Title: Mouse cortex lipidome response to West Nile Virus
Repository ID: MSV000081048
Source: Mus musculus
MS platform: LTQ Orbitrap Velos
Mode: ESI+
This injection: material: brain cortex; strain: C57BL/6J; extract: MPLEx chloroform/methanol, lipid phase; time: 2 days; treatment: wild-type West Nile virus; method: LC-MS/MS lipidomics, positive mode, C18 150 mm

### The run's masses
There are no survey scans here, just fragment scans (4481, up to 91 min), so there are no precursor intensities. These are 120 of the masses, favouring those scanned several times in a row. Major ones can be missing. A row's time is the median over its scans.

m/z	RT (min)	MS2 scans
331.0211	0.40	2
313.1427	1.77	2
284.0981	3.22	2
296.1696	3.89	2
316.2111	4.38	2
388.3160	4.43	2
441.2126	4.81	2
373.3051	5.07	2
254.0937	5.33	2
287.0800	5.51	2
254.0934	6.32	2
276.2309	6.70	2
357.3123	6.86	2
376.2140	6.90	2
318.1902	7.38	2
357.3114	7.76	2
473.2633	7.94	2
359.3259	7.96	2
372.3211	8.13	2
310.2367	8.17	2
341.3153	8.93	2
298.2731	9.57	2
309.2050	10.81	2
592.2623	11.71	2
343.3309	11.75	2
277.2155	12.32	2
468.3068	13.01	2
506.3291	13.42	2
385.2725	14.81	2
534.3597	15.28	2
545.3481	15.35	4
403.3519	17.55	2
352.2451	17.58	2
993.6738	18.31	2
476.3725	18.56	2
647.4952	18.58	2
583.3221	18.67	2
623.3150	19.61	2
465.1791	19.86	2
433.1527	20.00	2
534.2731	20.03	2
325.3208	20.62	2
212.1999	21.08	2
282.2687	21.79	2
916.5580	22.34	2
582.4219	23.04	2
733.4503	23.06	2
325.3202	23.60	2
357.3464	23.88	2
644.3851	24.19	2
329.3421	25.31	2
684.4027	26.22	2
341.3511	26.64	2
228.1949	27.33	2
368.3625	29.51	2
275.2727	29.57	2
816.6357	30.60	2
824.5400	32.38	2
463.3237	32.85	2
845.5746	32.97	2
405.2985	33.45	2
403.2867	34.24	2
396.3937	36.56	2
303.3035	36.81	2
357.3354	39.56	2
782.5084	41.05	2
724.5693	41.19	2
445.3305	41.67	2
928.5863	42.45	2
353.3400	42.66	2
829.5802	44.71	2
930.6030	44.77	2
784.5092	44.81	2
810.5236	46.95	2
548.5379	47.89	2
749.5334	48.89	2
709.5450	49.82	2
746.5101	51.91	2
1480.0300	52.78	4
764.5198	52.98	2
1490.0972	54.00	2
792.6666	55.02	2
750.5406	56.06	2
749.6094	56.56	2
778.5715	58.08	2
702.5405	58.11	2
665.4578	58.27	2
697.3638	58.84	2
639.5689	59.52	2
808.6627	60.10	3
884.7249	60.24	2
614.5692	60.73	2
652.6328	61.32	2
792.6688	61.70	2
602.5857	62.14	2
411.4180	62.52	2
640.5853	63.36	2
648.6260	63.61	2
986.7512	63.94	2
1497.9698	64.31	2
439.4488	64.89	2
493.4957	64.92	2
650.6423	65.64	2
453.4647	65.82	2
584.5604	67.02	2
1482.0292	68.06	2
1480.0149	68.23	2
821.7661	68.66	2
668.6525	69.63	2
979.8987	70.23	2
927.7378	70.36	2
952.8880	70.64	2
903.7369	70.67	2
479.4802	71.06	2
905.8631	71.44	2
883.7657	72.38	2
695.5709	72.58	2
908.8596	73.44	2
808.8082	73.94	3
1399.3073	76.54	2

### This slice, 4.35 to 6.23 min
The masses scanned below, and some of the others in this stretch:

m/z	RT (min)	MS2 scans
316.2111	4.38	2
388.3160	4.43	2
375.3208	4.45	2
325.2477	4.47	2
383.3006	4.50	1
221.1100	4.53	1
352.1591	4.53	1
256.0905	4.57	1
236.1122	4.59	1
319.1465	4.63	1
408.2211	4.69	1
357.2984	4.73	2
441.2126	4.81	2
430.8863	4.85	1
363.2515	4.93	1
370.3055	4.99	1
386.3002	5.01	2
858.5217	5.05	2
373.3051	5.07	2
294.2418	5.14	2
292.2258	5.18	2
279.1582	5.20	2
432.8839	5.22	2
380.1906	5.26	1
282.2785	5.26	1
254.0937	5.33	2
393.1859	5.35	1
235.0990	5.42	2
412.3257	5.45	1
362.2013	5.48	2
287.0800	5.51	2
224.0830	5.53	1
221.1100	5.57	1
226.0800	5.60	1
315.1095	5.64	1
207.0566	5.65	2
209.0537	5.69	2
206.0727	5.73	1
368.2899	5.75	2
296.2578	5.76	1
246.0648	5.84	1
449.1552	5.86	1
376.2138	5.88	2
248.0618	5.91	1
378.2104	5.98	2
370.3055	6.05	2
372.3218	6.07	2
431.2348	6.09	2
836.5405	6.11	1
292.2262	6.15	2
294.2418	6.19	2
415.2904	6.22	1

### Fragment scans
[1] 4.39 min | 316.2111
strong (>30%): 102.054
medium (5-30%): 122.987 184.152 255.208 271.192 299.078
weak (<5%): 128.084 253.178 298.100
Tentative composition C16H30NO5+. A better scan would help confirm this.

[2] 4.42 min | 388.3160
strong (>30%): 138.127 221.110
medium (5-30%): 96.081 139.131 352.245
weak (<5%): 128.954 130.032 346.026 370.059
Fragments with one fitting formula: 138.127 C9H16N+, 96.081 C6H10N+.

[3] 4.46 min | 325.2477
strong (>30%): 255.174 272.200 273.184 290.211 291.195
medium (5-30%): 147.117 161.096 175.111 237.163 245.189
Tentative composition C18H33N2O3+. This spectrum alone may not be enough to confirm it.
Fragment ions:
290.211: C18H28NO2+ (H2O + NH3 lost)
272.200: C18H26NO+ (2 H2O + NH3 lost)
245.189: C17H25O+
175.111: C12H15O+
161.096: C11H13O+
147.117: C11H15+

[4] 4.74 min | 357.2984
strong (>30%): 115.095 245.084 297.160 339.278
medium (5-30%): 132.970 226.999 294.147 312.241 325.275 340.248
Tentative composition C21H41O4+. A better scan would help confirm this. Much of the strong signal is not assigned to this ion.

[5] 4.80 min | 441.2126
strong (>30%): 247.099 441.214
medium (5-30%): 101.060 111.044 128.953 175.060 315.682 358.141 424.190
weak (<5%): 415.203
Tentative composition C23H29N4O5+. A better scan would help confirm this.
Fragment ions:
441.214: precursor
358.141: C18H20N3O5+ (C5H9N lost)
247.099: C17H13NO+•
175.060: C7H11O5+
111.044: C6H7O2+
101.060: C5H9O2+

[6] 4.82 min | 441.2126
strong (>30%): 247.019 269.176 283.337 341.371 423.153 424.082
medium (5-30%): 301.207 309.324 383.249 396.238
Tentative composition C23H29N4O5+. A better scan would help confirm this. Much of the strong signal is not assigned to this ion.

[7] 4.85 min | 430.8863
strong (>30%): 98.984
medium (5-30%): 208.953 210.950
Likely inorganic or metal-containing ion.

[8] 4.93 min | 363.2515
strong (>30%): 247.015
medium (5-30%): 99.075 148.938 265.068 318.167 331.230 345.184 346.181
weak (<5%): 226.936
Tentative composition C22H35O4+. A better scan would help confirm this. Much of the strong signal is not assigned to this ion.

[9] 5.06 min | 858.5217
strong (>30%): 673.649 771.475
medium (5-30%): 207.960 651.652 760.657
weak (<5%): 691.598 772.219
Composition C46H78NNaO10P+; not identified further. A better scan would help confirm this. Much of the strong signal is not assigned to this ion.

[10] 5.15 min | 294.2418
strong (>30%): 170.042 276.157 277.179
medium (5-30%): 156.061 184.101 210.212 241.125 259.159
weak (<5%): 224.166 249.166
Tentative composition C18H32NO2+. Much of the strong signal is not assigned to this ion.

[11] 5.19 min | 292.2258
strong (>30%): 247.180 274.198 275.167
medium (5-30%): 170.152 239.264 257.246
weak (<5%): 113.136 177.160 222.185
Composition C18H30NO2+; not identified further. A better scan would help confirm this. Much of the strong signal is not assigned to this ion.

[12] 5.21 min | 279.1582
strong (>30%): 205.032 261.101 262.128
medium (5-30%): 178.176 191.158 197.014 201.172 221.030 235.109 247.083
Tentative composition C16H23O4+. A better scan would help confirm this. Much of the strong signal is not assigned to this ion.

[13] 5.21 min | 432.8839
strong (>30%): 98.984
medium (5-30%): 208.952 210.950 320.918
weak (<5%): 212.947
Likely inorganic or metal-containing ion.

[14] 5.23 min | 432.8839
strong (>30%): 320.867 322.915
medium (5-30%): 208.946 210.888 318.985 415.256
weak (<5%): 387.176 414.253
Likely inorganic or metal-containing ion.

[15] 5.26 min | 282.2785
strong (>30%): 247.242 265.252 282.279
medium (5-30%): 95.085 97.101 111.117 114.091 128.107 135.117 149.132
A weak lead: FA 18:1 amide, C18H35NO, [M+H]+.
Fragment ions:
282.279: precursor
265.252: C18H33O+ (NH3 lost)
247.242: C18H31+ (H2O + NH3 lost)
149.132: C11H17+
135.117: C10H15+
128.107: C7H14NO+
114.091: C6H12NO+
111.117: C8H15+
97.101: C7H13+
95.085: C7H11+

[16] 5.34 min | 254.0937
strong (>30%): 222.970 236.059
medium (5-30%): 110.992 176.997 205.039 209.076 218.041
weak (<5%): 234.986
Composition C13H17ClNO2+; not identified further. A better scan would help confirm this. Much of the strong signal is not assigned to this ion.

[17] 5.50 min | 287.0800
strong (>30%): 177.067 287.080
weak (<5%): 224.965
Tentative composition C9H21O6P2+.
Chance of each structure for C9H20O6P2 [M+H]+:
CCC1(COP(C)(=O)OC)COP(C)(=O)OC1: 29%
something else: 71%
Fragment ions:
287.080: precursor
177.067: C7H14O3P+

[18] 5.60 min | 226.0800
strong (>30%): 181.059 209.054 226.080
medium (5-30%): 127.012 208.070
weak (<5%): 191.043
Tentative composition C12H15ClNO+. The selected precursor is its M+2 isotope peak.

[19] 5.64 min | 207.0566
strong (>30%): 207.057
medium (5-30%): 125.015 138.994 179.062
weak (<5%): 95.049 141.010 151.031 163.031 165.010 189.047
Composition C12H12ClO+; not identified further.
Chance of each structure:
2-(2-chlorophenyl)-2-hydroxycyclohexan-1-one, O=C1CCCCC1(O)c1ccccc1Cl as [M+H-H2O]+: 22%
2-(4-chlorophenyl)cyclohex-2-en-1-one, O=C1CCCC=C1c1ccc(Cl)cc1 as [M+H]+: 4%
2-[(2-chlorophenyl)methylidene]cyclopentan-1-one, O=C1CCCC1=Cc1ccccc1Cl as [M+H]+: 4%
something else: 70%
Fragment ions:
207.057: precursor
189.047: C12H10Cl+ (H2O lost)
179.062: C11H12Cl+ (CO lost)
165.010: C9H6ClO+ (C3H6 lost)
163.031: C10H8Cl+ (C2H4O lost)
151.031: C9H8Cl+ (C3H4O lost)
141.010: C7H6ClO+ (C5H6 lost)
138.994: C7H4ClO+ (C5H8 lost)
125.015: C7H6Cl+ (C5H6O lost)
95.049: C6H7O+

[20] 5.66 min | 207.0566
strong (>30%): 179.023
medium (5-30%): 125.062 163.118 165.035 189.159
Composition C12H12ClO+; not identified further. A better scan would help confirm this. Much of the strong signal is not assigned to this ion.

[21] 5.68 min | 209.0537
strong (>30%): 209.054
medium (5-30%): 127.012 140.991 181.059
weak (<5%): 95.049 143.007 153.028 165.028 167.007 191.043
Tentative composition C12H12ClO+. The selected precursor is its M+2 isotope peak.

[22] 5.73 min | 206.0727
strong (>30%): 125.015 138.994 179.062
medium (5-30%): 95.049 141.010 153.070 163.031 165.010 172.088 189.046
Likely Norketamine, NC1(c2ccccc2Cl)CCCCC1=O (C12H14ClNO, [M+H-H2O]+). Class: Benzene and substituted derivatives.
Chance of each structure for C12H14ClNO [M+H-H2O]+:
Norketamine, NC1(c2ccccc2Cl)CCCCC1=O: 84%
something else: 16%
Fragment ions:
189.046: C12H10Cl+ (NH3 lost)
179.062: C11H12Cl+ (HCN lost)
163.031: C10H8Cl+ (C2H5N lost)
125.015: C7H6Cl+ chlorobenzyl

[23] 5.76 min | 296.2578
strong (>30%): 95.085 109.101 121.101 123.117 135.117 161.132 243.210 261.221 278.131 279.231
Composition C18H34NO2+; not identified further.
Fragment ions:
279.231: C18H31O2+ (NH3 lost)
261.221: C18H29O+ (H2O + NH3 lost)
243.210: C18H27+ (2 H2O + NH3 lost)
161.132: C12H17+
135.117: C10H15+
123.117: C9H15+
121.101: C9H13+
109.101: C8H13+
95.085: C7H11+

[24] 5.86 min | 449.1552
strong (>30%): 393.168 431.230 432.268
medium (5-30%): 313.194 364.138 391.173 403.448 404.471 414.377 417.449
Tentative composition C24H26NaO7+.

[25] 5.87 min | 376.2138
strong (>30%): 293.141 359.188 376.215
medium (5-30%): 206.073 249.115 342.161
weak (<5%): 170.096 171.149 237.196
C21H31ClN3O+; most likely C21H30ClN3O as [M+H]+. No structure assigned.
Fragment ions:
376.215: precursor
359.188: C21H28ClN2O+ (NH3 lost)
293.141: C16H22ClN2O+ (C5H9N lost)
249.115: C14H18ClN2+
237.196: C14H25N2O+
206.073: C12H13ClN+
171.149: C9H19N2O+
170.096: C12H12N+

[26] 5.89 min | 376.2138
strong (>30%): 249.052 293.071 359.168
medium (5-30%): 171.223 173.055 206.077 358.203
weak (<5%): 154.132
Tentative composition C21H31ClN3O+. A better scan would help confirm this. Much of the strong signal is not assigned to this ion.

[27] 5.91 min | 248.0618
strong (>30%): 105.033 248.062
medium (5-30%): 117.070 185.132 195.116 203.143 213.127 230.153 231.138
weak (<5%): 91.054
No confident match or formula.

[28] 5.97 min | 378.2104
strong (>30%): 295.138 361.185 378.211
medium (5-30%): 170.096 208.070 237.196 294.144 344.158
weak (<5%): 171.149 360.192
Tentative formulas, best first: C16H29N5NaO4+, score 0.13. Precursor loses NH3 to 361.185. Fragments with one fitting formula: 171.149 C9H19N2O+, 170.096 C12H12N+.

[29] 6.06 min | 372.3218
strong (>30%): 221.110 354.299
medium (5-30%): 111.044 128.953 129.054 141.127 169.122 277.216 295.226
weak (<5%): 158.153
Fragments with one fitting formula: 169.122 C10H17O2+, 141.127 C9H17O+, 111.044 C6H7O2+.

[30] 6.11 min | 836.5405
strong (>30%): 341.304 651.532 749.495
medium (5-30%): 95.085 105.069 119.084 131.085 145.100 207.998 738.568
Fragments are those of a phosphatidylserine. Mass fits PS 40:6, C46H78NO10P, as [M+H]+.
Fragment ions:
738.568: C46H76NO6+ (H3PO4 lost)
341.304: C21H41O3+
145.100: C11H13+
131.085: C10H11+
119.084: C9H11+
105.069: C8H9+
95.085: C7H11+

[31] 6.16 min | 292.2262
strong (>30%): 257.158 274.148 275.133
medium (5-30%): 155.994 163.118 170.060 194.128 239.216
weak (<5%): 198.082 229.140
Tentative composition C18H30NO2+. Much of the strong signal is not assigned to this ion.

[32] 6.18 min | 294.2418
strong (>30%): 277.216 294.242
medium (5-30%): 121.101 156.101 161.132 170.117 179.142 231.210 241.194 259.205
Composition C18H32NO2+; not identified further.
Fragment ions:
294.242: precursor
277.216: C18H29O2+ (NH3 lost)
259.205: C18H27O+ (H2O + NH3 lost)
241.194: C18H25+ (2 H2O + NH3 lost)
231.210: C17H27+ (CH5NO2 lost)
179.142: C12H19O+
170.117: C9H16NO2+
161.132: C12H17+
156.101: C8H14NO2+
121.101: C9H13+

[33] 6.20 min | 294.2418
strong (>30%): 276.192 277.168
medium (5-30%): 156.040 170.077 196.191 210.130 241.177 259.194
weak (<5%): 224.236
Composition C18H32NO2+; not identified further. A better scan would help confirm this. Much of the strong signal is not assigned to this ion.

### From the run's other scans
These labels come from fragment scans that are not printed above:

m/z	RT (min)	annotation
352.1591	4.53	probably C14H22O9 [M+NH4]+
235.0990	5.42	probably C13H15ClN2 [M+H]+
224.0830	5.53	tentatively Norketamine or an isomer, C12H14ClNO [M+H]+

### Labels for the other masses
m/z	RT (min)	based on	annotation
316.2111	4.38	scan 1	tentatively C16H30NO5+
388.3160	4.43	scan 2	not assigned
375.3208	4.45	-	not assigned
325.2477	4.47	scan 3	tentatively C18H33N2O3+
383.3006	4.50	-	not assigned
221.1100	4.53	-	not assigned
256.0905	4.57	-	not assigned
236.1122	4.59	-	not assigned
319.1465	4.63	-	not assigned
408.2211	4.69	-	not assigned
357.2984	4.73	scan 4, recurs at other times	tentatively C21H41O4+ (the spectrum may be mixed) (perhaps background, or a peak's tail)
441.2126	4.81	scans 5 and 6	tentatively C23H29N4O5+
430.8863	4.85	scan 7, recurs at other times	probably an inorganic or metal-containing ion (perhaps background, or a peak's tail)
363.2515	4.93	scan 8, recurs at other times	tentatively C22H35O4+ (the spectrum may be mixed) (perhaps background, or a peak's tail)
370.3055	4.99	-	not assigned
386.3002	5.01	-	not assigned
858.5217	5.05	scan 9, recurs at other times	probably C46H78NNaO10P+ (the spectrum may be mixed) (perhaps background, or a peak's tail)
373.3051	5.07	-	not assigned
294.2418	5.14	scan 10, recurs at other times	tentatively C18H32NO2+ (the spectrum may be mixed) (perhaps background, or a peak's tail)
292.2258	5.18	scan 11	probably C18H30NO2+ (the spectrum may be mixed)
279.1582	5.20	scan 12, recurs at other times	tentatively C16H23O4+ (the spectrum may be mixed) (perhaps background, or a peak's tail)
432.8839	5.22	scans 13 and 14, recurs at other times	probably an inorganic or metal-containing ion (perhaps background, or a peak's tail)
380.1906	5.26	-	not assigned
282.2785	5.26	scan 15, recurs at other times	tentatively FA 18:1 amide, C18H35NO [M+H]+, usually a lab contaminant (perhaps background, or a peak's tail)
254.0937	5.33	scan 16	probably C13H17ClNO2+ (the spectrum may be mixed)
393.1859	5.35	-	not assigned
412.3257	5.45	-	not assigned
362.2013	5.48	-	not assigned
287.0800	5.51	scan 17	tentatively C9H21O6P2+
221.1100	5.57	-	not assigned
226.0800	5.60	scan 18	perhaps an isotope peak of C12H15ClNO+
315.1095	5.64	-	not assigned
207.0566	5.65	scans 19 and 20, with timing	probably [M+H-NH3]+ of the molecule that gives 206.0727 (likely Norketamine)
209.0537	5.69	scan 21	perhaps an isotope peak of C12H12ClO+
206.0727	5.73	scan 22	likely Norketamine, C12H14ClNO [M+H-H2O]+
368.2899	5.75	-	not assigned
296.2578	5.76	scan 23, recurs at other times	C18H34NO2+ (perhaps background, or a peak's tail)
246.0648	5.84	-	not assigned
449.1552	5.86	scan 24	tentatively C24H26NaO7+
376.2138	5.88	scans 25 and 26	probably C21H30ClN3O [M+H]+
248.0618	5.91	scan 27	not assigned
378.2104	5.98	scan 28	not assigned
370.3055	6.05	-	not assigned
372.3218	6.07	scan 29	not assigned
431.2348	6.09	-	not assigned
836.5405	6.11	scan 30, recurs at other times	PS 40:6, C46H78NO10P [M+H]+ (perhaps background, or a peak's tail)
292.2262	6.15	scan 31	tentatively C18H30NO2+ (the spectrum may be mixed)
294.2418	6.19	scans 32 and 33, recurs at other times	C18H32NO2+ (perhaps background, or a peak's tail)
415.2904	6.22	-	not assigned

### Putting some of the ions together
- At 5.73 min, 2 masses probably come from one molecule, likely Norketamine (C12H14ClNO): 206.0727 [M+H-H2O]+ and 207.0566 [M+H-NH3]+.